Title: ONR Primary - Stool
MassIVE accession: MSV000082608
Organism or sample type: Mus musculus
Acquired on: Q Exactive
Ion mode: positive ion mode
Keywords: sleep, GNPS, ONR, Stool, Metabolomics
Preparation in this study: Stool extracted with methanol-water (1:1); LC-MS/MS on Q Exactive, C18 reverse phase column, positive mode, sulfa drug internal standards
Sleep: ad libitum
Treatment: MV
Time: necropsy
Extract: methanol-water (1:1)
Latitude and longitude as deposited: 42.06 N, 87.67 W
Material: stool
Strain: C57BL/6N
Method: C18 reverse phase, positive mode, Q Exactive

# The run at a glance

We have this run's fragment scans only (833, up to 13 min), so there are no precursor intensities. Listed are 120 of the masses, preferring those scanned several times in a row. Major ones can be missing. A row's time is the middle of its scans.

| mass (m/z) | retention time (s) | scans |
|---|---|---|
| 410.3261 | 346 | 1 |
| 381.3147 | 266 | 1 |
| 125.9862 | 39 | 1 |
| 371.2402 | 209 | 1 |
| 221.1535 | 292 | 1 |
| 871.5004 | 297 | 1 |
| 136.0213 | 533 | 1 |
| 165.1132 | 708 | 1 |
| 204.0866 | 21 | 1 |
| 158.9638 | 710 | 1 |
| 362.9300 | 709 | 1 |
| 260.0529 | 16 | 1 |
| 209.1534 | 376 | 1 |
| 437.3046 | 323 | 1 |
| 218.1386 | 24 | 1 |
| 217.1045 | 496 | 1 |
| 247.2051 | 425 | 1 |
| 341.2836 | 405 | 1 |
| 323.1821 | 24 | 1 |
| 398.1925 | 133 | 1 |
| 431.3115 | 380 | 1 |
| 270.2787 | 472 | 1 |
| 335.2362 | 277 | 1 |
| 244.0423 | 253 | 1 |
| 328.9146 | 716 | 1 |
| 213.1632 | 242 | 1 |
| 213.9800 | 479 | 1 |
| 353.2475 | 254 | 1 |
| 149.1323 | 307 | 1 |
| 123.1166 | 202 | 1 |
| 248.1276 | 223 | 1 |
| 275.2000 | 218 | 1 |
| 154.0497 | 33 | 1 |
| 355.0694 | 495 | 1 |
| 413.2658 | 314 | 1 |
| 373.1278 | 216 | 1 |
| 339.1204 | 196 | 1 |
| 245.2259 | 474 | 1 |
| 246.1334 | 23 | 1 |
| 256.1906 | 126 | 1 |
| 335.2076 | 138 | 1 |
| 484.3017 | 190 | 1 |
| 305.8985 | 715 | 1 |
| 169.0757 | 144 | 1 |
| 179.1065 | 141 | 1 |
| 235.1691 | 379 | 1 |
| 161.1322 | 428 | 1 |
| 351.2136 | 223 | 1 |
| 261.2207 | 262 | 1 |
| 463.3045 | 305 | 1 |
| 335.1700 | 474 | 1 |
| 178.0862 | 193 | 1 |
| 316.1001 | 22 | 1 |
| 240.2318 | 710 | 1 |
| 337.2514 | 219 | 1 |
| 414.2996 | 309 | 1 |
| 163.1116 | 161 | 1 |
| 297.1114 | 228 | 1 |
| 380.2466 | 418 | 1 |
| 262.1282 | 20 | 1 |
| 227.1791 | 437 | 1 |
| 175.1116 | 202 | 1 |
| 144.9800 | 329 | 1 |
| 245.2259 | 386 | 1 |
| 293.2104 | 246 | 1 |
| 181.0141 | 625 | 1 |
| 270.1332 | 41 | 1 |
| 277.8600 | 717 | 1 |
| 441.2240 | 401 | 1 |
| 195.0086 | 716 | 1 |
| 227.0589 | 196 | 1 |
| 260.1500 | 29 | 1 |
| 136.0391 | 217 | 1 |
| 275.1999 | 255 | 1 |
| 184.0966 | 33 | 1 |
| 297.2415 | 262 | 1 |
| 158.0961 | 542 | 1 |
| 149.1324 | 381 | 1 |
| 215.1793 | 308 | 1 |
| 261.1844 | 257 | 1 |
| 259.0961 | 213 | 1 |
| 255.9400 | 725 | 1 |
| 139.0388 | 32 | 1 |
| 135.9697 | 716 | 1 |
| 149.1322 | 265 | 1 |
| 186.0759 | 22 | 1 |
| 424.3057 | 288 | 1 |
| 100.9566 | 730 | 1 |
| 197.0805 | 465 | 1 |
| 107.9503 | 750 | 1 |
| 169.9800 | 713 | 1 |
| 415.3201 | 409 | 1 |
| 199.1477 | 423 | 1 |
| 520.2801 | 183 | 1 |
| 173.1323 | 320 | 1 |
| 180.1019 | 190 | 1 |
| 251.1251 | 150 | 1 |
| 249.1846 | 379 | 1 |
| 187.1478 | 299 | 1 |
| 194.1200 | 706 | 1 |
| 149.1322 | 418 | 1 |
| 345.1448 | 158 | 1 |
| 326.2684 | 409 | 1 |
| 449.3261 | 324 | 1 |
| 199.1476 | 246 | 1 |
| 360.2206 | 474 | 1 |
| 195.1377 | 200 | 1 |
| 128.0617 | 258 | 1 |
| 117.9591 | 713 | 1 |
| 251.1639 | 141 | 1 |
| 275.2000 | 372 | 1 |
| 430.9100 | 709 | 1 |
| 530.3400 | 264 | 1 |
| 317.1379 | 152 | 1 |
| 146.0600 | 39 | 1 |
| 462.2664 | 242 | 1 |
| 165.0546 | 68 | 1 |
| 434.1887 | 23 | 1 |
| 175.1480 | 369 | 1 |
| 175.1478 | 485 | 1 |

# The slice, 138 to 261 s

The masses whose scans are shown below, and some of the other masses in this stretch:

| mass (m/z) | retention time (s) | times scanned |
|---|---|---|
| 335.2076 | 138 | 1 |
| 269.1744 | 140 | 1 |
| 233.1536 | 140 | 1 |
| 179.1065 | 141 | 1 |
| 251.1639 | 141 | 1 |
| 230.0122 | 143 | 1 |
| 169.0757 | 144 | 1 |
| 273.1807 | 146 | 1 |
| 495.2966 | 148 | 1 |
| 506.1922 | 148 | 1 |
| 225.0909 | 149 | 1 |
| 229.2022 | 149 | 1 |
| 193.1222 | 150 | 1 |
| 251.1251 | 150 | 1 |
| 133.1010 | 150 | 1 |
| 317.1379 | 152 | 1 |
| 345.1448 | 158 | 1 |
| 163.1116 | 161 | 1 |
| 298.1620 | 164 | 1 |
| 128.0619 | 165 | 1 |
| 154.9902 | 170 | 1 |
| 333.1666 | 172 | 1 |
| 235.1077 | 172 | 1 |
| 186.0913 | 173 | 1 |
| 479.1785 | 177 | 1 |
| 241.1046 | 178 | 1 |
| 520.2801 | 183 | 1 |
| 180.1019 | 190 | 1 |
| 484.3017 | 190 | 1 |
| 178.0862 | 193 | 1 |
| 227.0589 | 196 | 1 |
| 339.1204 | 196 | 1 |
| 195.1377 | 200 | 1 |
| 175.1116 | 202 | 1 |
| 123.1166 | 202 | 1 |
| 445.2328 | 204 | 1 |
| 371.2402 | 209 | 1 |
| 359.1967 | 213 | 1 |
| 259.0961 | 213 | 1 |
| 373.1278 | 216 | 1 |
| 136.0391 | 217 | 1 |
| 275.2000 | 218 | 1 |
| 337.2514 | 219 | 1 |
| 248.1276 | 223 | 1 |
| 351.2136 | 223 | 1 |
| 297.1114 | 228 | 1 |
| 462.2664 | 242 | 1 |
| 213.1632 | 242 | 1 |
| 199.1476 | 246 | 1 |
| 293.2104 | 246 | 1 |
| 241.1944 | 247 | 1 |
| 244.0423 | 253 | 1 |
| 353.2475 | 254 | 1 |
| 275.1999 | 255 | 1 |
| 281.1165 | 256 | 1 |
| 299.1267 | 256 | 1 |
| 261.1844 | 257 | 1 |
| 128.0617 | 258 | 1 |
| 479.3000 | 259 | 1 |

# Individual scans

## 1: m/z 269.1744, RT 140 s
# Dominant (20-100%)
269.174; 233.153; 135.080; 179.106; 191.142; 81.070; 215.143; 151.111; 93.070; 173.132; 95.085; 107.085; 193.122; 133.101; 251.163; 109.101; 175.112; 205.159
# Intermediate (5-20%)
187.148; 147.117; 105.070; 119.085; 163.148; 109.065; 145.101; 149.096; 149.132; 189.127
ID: Likely formula C15H24O4 ([M+H]+, ion C15H25O4+).
Possible structures for C15H24O4 [M+H]+ (probability): 8% Deoxydihydro-artemisinin, CC1CCC2C(C)C(O)OC3OC4(C)CCC1C32O4; 3% CC1CCC2C(C)COC3OC4(C)CCC1C32OO4; 89% none of these
Peak assignments: m/z 81.070 C6H9+; m/z 93.070 C7H9+; m/z 95.085 C7H11+; m/z 105.070 C8H9+; m/z 107.085 C8H11+; m/z 109.065 C7H9O+; m/z 109.101 C8H13+; m/z 119.085 C9H11+; m/z 133.101 C10H13+; m/z 135.080 C9H11O+; m/z 145.101 C11H13+; m/z 147.117 C11H15+; m/z 149.096 C10H13O+; m/z 149.132 C11H17+; m/z 151.111 C10H15O+; m/z 163.148 C12H19+; m/z 173.132 C13H17+; m/z 175.112 C12H15O+; m/z 179.106 C11H15O2+ (C4H10O2 lost); m/z 187.148 C14H19+; m/z 189.127 C13H17O+; m/z 191.142 C13H19O+ (C2H6O3 lost); m/z 193.122 C12H17O2+ (C3H8O2 lost); m/z 205.159 C14H21O+ (CH2O2 + H2O lost); m/z 215.143 C15H19O+ (3 H2O lost); m/z 233.153 C15H21O2+ (2 H2O lost); m/z 251.163 C15H23O3+ (H2O lost); m/z 269.174 C15H25O4+ precursor

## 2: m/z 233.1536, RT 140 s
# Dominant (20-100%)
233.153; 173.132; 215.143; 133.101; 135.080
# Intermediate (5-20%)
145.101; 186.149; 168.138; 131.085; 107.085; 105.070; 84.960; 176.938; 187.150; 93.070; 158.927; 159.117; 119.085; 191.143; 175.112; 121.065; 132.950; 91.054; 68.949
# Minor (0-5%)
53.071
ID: Appears at about the same time as scan 1, and the two masses fit one molecule, C15H24O4, as [M+H]+ there and [M+H-2H2O]+ here. That would make the ion C15H21O2+.
Peak assignments: m/z 91.054 C7H7+; m/z 93.070 C7H9+; m/z 105.070 C8H9+; m/z 107.085 C8H11+; m/z 119.085 C9H11+; m/z 121.065 C8H9O+; m/z 131.085 C10H11+; m/z 133.101 C10H13+; m/z 135.080 C9H11O+ (C6H10O lost); m/z 145.101 C11H13+ (C4H8O2 lost); m/z 159.117 C12H15+ (C3H6O2 lost); m/z 173.132 C13H17+ (C2H4O2 lost); m/z 175.112 C12H15O+ (C3H6O lost); m/z 191.143 C13H19O+ (C2H2O lost); m/z 215.143 C15H19O+ (H2O lost); m/z 233.153 C15H21O2+ precursor

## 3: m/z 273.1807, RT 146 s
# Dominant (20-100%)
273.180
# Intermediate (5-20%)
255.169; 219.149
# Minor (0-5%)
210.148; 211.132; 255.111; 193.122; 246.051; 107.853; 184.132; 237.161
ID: Tentative composition C13H25N2O4+.
Peak assignments: m/z 193.122 C12H17O2+; m/z 210.148 C12H20NO2+ (CH5NO2 lost); m/z 211.132 C12H19O3+ (CH6N2O lost); m/z 219.149 C13H19N2O+ (3 H2O lost); m/z 255.169 C13H23N2O3+ (H2O lost); m/z 273.180 C13H25N2O4+ precursor

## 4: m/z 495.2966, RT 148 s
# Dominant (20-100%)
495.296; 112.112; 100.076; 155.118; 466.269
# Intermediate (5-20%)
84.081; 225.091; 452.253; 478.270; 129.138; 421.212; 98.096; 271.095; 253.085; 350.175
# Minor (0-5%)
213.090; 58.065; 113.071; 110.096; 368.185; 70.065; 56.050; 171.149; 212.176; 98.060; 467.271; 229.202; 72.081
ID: Likely formula C28H38N4O4 ([M+H]+, ion C28H39N4O4+). Likely class: Macrolactams.
Possible structures for C28H38N4O4 [M+H]+ (probability): 18% O=C1CC2NCCCNCCCCN(CCCN1)C(=O)CCc1ccc(O)c(c1)Oc1ccc2cc1 (in silico); 82% none of these
Peak assignments: m/z 56.050 C3H6N+; m/z 58.065 C3H8N+; m/z 70.065 C4H8N+; m/z 72.081 C4H10N+; m/z 84.081 C5H10N+; m/z 98.060 C5H8NO+; m/z 98.096 C6H12N+; m/z 100.076 C5H10NO+; m/z 110.096 C7H12N+; m/z 112.112 C7H14N+; m/z 113.071 C5H9N2O+; m/z 129.138 C7H17N2+; m/z 155.118 C8H15N2O+; m/z 171.149 C9H19N2O+; m/z 212.176 C11H22N3O+; m/z 213.090 C14H13O2+; m/z 225.091 C15H13O2+; m/z 229.202 C11H25N4O+; m/z 253.085 C16H13O3+; m/z 271.095 C16H15O4+; m/z 350.175 C22H24NO3+; m/z 368.185 C22H26NO4+; m/z 421.212 C25H29N2O4+ (C3H10N2 lost); m/z 452.253 C26H34N3O4+ (C2H5N lost); m/z 466.269 C27H36N3O4+ (CH3N lost); m/z 478.270 C28H36N3O4+ (NH3 lost); m/z 495.296 C28H39N4O4+ precursor

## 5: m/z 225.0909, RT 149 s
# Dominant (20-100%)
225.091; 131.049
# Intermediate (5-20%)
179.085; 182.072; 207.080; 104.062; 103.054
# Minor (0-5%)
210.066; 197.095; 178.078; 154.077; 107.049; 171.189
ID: Ion formula C15H13O2+; adduct and structure open.
Peak assignments: m/z 103.054 C8H7+; m/z 104.062 C8H8+•; m/z 107.049 C7H7O+; m/z 131.049 C9H7O+ (C6H6O lost); m/z 154.077 C12H10+•; m/z 178.078 C14H10+•; m/z 179.085 C14H11+ (CH2O2 lost); m/z 182.072 C13H10O+•; m/z 207.080 C15H11O+ (H2O lost); m/z 210.066 C14H10O2+•; m/z 225.091 C15H13O2+ precursor

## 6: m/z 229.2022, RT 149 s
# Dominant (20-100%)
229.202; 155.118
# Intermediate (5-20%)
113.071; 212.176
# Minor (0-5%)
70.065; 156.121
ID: Likely formula C11H24N4O ([M+H]+, ion C11H25N4O+).
Possible structures for C11H24N4O [M+H]+ (probability): 15% NCCCNCCCCN1CCCNC1=O (in silico); 3% N-(3-aminopropyl)-N'-(3-isocyanatopropyl)butane-1,4-diamine, NCCCNCCCCNCCCN=C=O; 82% none of these
Peak assignments: m/z 70.065 C4H8N+; m/z 113.071 C5H9N2O+; m/z 155.118 C8H15N2O+ (C3H10N2 lost); m/z 212.176 C11H22N3O+ (NH3 lost); m/z 229.202 C11H25N4O+ precursor

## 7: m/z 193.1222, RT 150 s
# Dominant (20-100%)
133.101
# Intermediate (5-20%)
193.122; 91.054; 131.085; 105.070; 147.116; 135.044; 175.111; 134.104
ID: Ion formula C12H17O2+; adduct and structure open.
Possible structures for C12H16O2 [M+H]+ (probability): 11% CC(=O)OC1CC2CC1C1CC=CC21; 6% C=C(C)C1C=CC2(C)OC(=O)CC2C1; 83% none of these
Peak assignments: m/z 91.054 C7H7+; m/z 105.070 C8H9+ (C4H8O2 lost); m/z 131.085 C10H11+ (C2H6O2 lost); m/z 133.101 C10H13+ (C2H4O2 lost); m/z 135.044 C8H7O2+ (C4H10 lost); m/z 147.116 C11H15+ (CH2O2 lost); m/z 175.111 C12H15O+ (H2O lost); m/z 193.122 C12H17O2+ precursor

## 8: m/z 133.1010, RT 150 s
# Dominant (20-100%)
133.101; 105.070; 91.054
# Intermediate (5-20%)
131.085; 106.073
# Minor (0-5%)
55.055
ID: Ion formula C10H13+; adduct and structure open.
Peak assignments: m/z 55.055 C4H7+ (C6H6 lost); m/z 91.054 C7H7+ (C3H6 lost); m/z 105.070 C8H9+ (C2H4 lost); m/z 133.101 C10H13+ precursor

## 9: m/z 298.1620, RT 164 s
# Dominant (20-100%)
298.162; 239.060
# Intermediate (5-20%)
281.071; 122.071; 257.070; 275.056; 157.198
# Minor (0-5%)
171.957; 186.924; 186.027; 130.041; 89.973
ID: Tentative composition C13H25NNaO5+. This ion alone may not settle the call.

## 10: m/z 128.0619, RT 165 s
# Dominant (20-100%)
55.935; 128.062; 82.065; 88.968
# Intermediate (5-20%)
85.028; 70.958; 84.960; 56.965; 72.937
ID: Likely inorganic or metal-containing ion. A better scan would help confirm this.

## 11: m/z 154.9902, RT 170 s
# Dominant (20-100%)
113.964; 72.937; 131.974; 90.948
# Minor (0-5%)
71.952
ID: Likely inorganic or metal-containing ion.

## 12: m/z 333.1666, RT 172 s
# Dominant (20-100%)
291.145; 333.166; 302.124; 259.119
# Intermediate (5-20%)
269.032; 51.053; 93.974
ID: Tentative composition C15H21N6O3+. A better scan would help confirm this.
Peak assignments: m/z 259.119 C13H15N4O2+ (C2H6N2O lost); m/z 291.145 C14H19N4O3+ (CH2N2 lost); m/z 302.124 C14H16N5O3+ (CH5N lost); m/z 333.166 C15H21N6O3+ precursor

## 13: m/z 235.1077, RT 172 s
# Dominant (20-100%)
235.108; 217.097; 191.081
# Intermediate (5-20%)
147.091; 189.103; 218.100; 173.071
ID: Tentatively 4-(2-hydroxyethyl)-6,7-dimethyl-1H-quinoxaline-2,3-dione, Cc1cc2[nH]c(=O)c(=O)n(CCO)c2cc1C (C12H14N2O3, [M+H]+).
Possible structures for C12H14N2O3 [M+H]+ (probability): 56% 4-(2-hydroxyethyl)-6,7-dimethyl-1H-quinoxaline-2,3-dione, Cc1cc2[nH]c(=O)c(=O)n(CCO)c2cc1C; 44% none of these
Peak assignments: m/z 147.091 C9H11N2+ (C3H4O3 lost); m/z 173.071 C10H9N2O+ (C2H6O2 lost); m/z 189.103 C11H13N2O+ (CH2O2 lost); m/z 191.081 C10H11N2O2+ (C2H4O lost); m/z 217.097 C12H13N2O2+ (H2O lost); m/z 235.108 C12H15N2O3+ precursor

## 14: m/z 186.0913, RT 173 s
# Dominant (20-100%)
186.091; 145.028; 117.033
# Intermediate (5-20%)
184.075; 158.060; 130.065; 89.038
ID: Tentative composition C12H12NO+. A better scan would help confirm this.

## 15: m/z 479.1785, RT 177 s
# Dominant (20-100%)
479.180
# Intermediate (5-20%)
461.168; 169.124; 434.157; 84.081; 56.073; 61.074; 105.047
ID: Ion formula C24H28N2NaO7+; adduct and structure open. This ion alone may not settle the call.

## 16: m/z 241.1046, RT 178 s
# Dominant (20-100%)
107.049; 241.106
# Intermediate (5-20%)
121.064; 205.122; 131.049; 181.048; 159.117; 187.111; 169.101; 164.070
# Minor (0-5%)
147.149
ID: Tentative composition C10H18NaO5+. This ion alone may not settle the call.
Peak assignments: m/z 107.049 C7H7O+; m/z 121.064 C8H9O+; m/z 131.049 C9H7O+; m/z 181.048 C7H10NaO4+ (C3H8O lost); m/z 241.106 C10H18NaO5+ precursor

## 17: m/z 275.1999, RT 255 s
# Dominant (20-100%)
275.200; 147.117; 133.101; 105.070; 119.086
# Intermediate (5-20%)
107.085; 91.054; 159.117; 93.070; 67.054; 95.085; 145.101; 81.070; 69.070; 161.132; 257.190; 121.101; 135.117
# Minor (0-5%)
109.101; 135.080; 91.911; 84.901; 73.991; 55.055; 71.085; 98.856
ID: Ion formula C18H27O2+; adduct and structure open. Likely class: Fatty Acyls.
Peak assignments: m/z 55.055 C4H7+; m/z 67.054 C5H7+; m/z 69.070 C5H9+; m/z 71.085 C5H11+; m/z 81.070 C6H9+; m/z 91.054 C7H7+; m/z 93.070 C7H9+; m/z 95.085 C7H11+; m/z 105.070 C8H9+; m/z 107.085 C8H11+; m/z 109.101 C8H13+; m/z 119.086 C9H11+; m/z 121.101 C9H13+; m/z 133.101 C10H13+; m/z 135.080 C9H11O+; m/z 135.117 C10H15+; m/z 145.101 C11H13+; m/z 147.117 C11H15+; m/z 159.117 C12H15+; m/z 161.132 C12H17+; m/z 257.190 C18H25O+ (H2O lost); m/z 275.200 C18H27O2+ precursor

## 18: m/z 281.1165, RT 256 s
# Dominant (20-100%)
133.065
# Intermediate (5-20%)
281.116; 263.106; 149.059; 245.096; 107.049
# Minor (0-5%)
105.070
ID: Ion formula C18H17O3+; adduct and structure open.
Peak assignments: m/z 105.070 C8H9+; m/z 107.049 C7H7O+; m/z 133.065 C9H9O+; m/z 149.059 C9H9O2+; m/z 245.096 C18H13O+ (2 H2O lost); m/z 263.106 C18H15O2+ (H2O lost); m/z 281.116 C18H17O3+ precursor

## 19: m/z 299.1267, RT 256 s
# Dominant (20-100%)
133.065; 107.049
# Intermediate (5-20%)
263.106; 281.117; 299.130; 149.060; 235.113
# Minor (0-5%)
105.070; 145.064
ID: Neutral formula C18H18O4 ([M+H]+); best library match Enterolactone, SMILES O=C1OCC(Cc2cccc(O)c2)C1Cc1cccc(O)c1. Class: Furanoid lignans.
Peak assignments: m/z 105.070 C8H9+; m/z 107.049 C7H7O+; m/z 133.065 C9H9O+; m/z 145.064 C10H9O+; m/z 149.060 C9H9O2+; m/z 263.106 C18H15O2+ (2 H2O lost); m/z 281.117 C18H17O3+ (H2O lost); m/z 299.130 C18H19O4+ precursor

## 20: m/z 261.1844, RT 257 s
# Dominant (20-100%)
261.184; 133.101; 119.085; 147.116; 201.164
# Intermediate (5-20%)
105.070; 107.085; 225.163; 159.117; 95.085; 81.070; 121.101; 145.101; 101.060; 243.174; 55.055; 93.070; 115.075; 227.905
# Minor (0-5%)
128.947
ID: Ion formula C17H25O2+; adduct and structure open.
Peak assignments: m/z 55.055 C4H7+; m/z 81.070 C6H9+; m/z 93.070 C7H9+; m/z 95.085 C7H11+; m/z 101.060 C5H9O2+; m/z 105.070 C8H9+; m/z 107.085 C8H11+; m/z 115.075 C6H11O2+; m/z 119.085 C9H11+; m/z 121.101 C9H13+; m/z 133.101 C10H13+; m/z 145.101 C11H13+; m/z 147.116 C11H15+; m/z 159.117 C12H15+; m/z 201.164 C15H21+ (C2H4O2 lost); m/z 225.163 C17H21+ (2 H2O lost); m/z 243.174 C17H23O+ (H2O lost); m/z 261.184 C17H25O2+ precursor

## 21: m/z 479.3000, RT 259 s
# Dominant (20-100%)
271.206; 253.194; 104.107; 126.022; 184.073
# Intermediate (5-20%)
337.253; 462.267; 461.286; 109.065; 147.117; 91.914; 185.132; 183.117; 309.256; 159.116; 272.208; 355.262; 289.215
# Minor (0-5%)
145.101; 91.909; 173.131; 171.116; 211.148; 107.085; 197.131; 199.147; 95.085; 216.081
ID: Likely formula C27H42O7 ([M+H]+, ion C27H43O7+). Likely class: Steroids and steroid derivatives.
Peak assignments: m/z 95.085 C7H11+; m/z 107.085 C8H11+; m/z 109.065 C7H9O+; m/z 145.101 C11H13+; m/z 147.117 C11H15+; m/z 159.116 C12H15+; m/z 171.116 C13H15+; m/z 183.117 C14H15+; m/z 185.132 C14H17+; m/z 197.131 C15H17+; m/z 199.147 C15H19+; m/z 211.148 C16H19+; m/z 253.194 C19H25+; m/z 271.206 C19H27O+; m/z 289.215 C19H29O2+; m/z 309.256 C23H33+; m/z 337.253 C24H33O+; m/z 355.262 C24H35O2+

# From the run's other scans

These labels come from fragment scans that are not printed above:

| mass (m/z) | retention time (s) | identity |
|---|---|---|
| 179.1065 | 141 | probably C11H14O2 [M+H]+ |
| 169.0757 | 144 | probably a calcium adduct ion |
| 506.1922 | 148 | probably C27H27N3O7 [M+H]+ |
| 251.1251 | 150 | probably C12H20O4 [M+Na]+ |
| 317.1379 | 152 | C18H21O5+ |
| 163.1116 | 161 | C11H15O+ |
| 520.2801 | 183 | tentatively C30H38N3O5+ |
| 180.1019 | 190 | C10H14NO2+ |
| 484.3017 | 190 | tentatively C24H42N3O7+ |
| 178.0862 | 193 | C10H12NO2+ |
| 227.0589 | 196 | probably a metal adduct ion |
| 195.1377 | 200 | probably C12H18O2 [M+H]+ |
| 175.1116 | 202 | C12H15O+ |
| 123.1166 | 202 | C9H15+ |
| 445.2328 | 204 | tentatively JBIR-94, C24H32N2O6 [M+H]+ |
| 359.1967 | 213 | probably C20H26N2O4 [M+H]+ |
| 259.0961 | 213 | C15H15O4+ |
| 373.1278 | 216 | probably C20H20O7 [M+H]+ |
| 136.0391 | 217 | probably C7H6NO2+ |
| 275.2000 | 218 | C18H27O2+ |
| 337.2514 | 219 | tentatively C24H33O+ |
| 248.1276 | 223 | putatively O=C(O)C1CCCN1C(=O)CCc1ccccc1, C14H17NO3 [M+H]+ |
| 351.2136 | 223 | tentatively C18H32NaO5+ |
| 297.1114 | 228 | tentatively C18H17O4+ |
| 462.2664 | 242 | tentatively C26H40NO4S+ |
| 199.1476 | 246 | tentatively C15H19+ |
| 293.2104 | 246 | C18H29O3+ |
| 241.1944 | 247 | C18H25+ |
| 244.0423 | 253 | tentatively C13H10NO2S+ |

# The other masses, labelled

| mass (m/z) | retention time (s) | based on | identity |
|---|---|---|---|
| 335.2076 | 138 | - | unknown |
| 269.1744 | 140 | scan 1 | probably C15H24O4 [M+H]+ |
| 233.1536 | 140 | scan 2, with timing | probably [M+H-2H2O]+ of the molecule that gives 269.1744 (C15H24O4) |
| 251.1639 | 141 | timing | probably [M+H-H2O]+ of the molecule that gives 269.1744 (C15H24O4) |
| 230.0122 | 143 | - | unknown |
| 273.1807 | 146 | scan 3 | tentatively C13H25N2O4+ |
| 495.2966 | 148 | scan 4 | probably C28H38N4O4 [M+H]+ |
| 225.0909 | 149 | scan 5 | C15H13O2+ |
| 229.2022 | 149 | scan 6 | probably C11H24N4O [M+H]+ |
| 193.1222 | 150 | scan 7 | C12H17O2+ |
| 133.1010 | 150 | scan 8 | C10H13+ |
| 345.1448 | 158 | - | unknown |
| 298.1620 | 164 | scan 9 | tentatively C13H25NNaO5+ |
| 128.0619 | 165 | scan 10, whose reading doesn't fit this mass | unknown |
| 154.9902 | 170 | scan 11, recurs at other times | probably an inorganic or metal-containing ion (perhaps background, or a peak's tail) |
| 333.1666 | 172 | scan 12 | tentatively C15H21N6O3+ |
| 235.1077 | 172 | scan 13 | tentatively 4-(2-hydroxyethyl)-6,7-dimethyl-1H-quinoxaline-2,3-dione, C12H14N2O3 [M+H]+ |
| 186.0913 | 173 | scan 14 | tentatively C12H12NO+ |
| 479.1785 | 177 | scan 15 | probably C24H28N2NaO7+ |
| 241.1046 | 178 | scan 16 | tentatively C10H18NaO5+ |
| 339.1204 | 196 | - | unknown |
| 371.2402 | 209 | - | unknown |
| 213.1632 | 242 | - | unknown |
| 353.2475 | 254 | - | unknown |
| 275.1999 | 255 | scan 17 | C18H27O2+ |
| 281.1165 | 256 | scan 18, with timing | probably [M+H-H2O]+ of the molecule that gives 299.1267 (putatively Enterolactone) |
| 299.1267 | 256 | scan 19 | putatively Enterolactone, C18H18O4 [M+H]+ |
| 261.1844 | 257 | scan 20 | C17H25O2+ |
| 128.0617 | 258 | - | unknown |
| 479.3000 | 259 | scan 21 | probably C27H42O7 [M+H]+ |

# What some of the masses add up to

- At 140 s, 3 masses probably come from one molecule, C15H24O4: 269.1744 [M+H]+, 251.1639 [M+H-H2O]+ and 233.1536 [M+H-2H2O]+.
- At 256 s, 2 masses probably come from one molecule, putatively Enterolactone (C18H18O4): 299.1267 [M+H]+ and 281.1165 [M+H-H2O]+.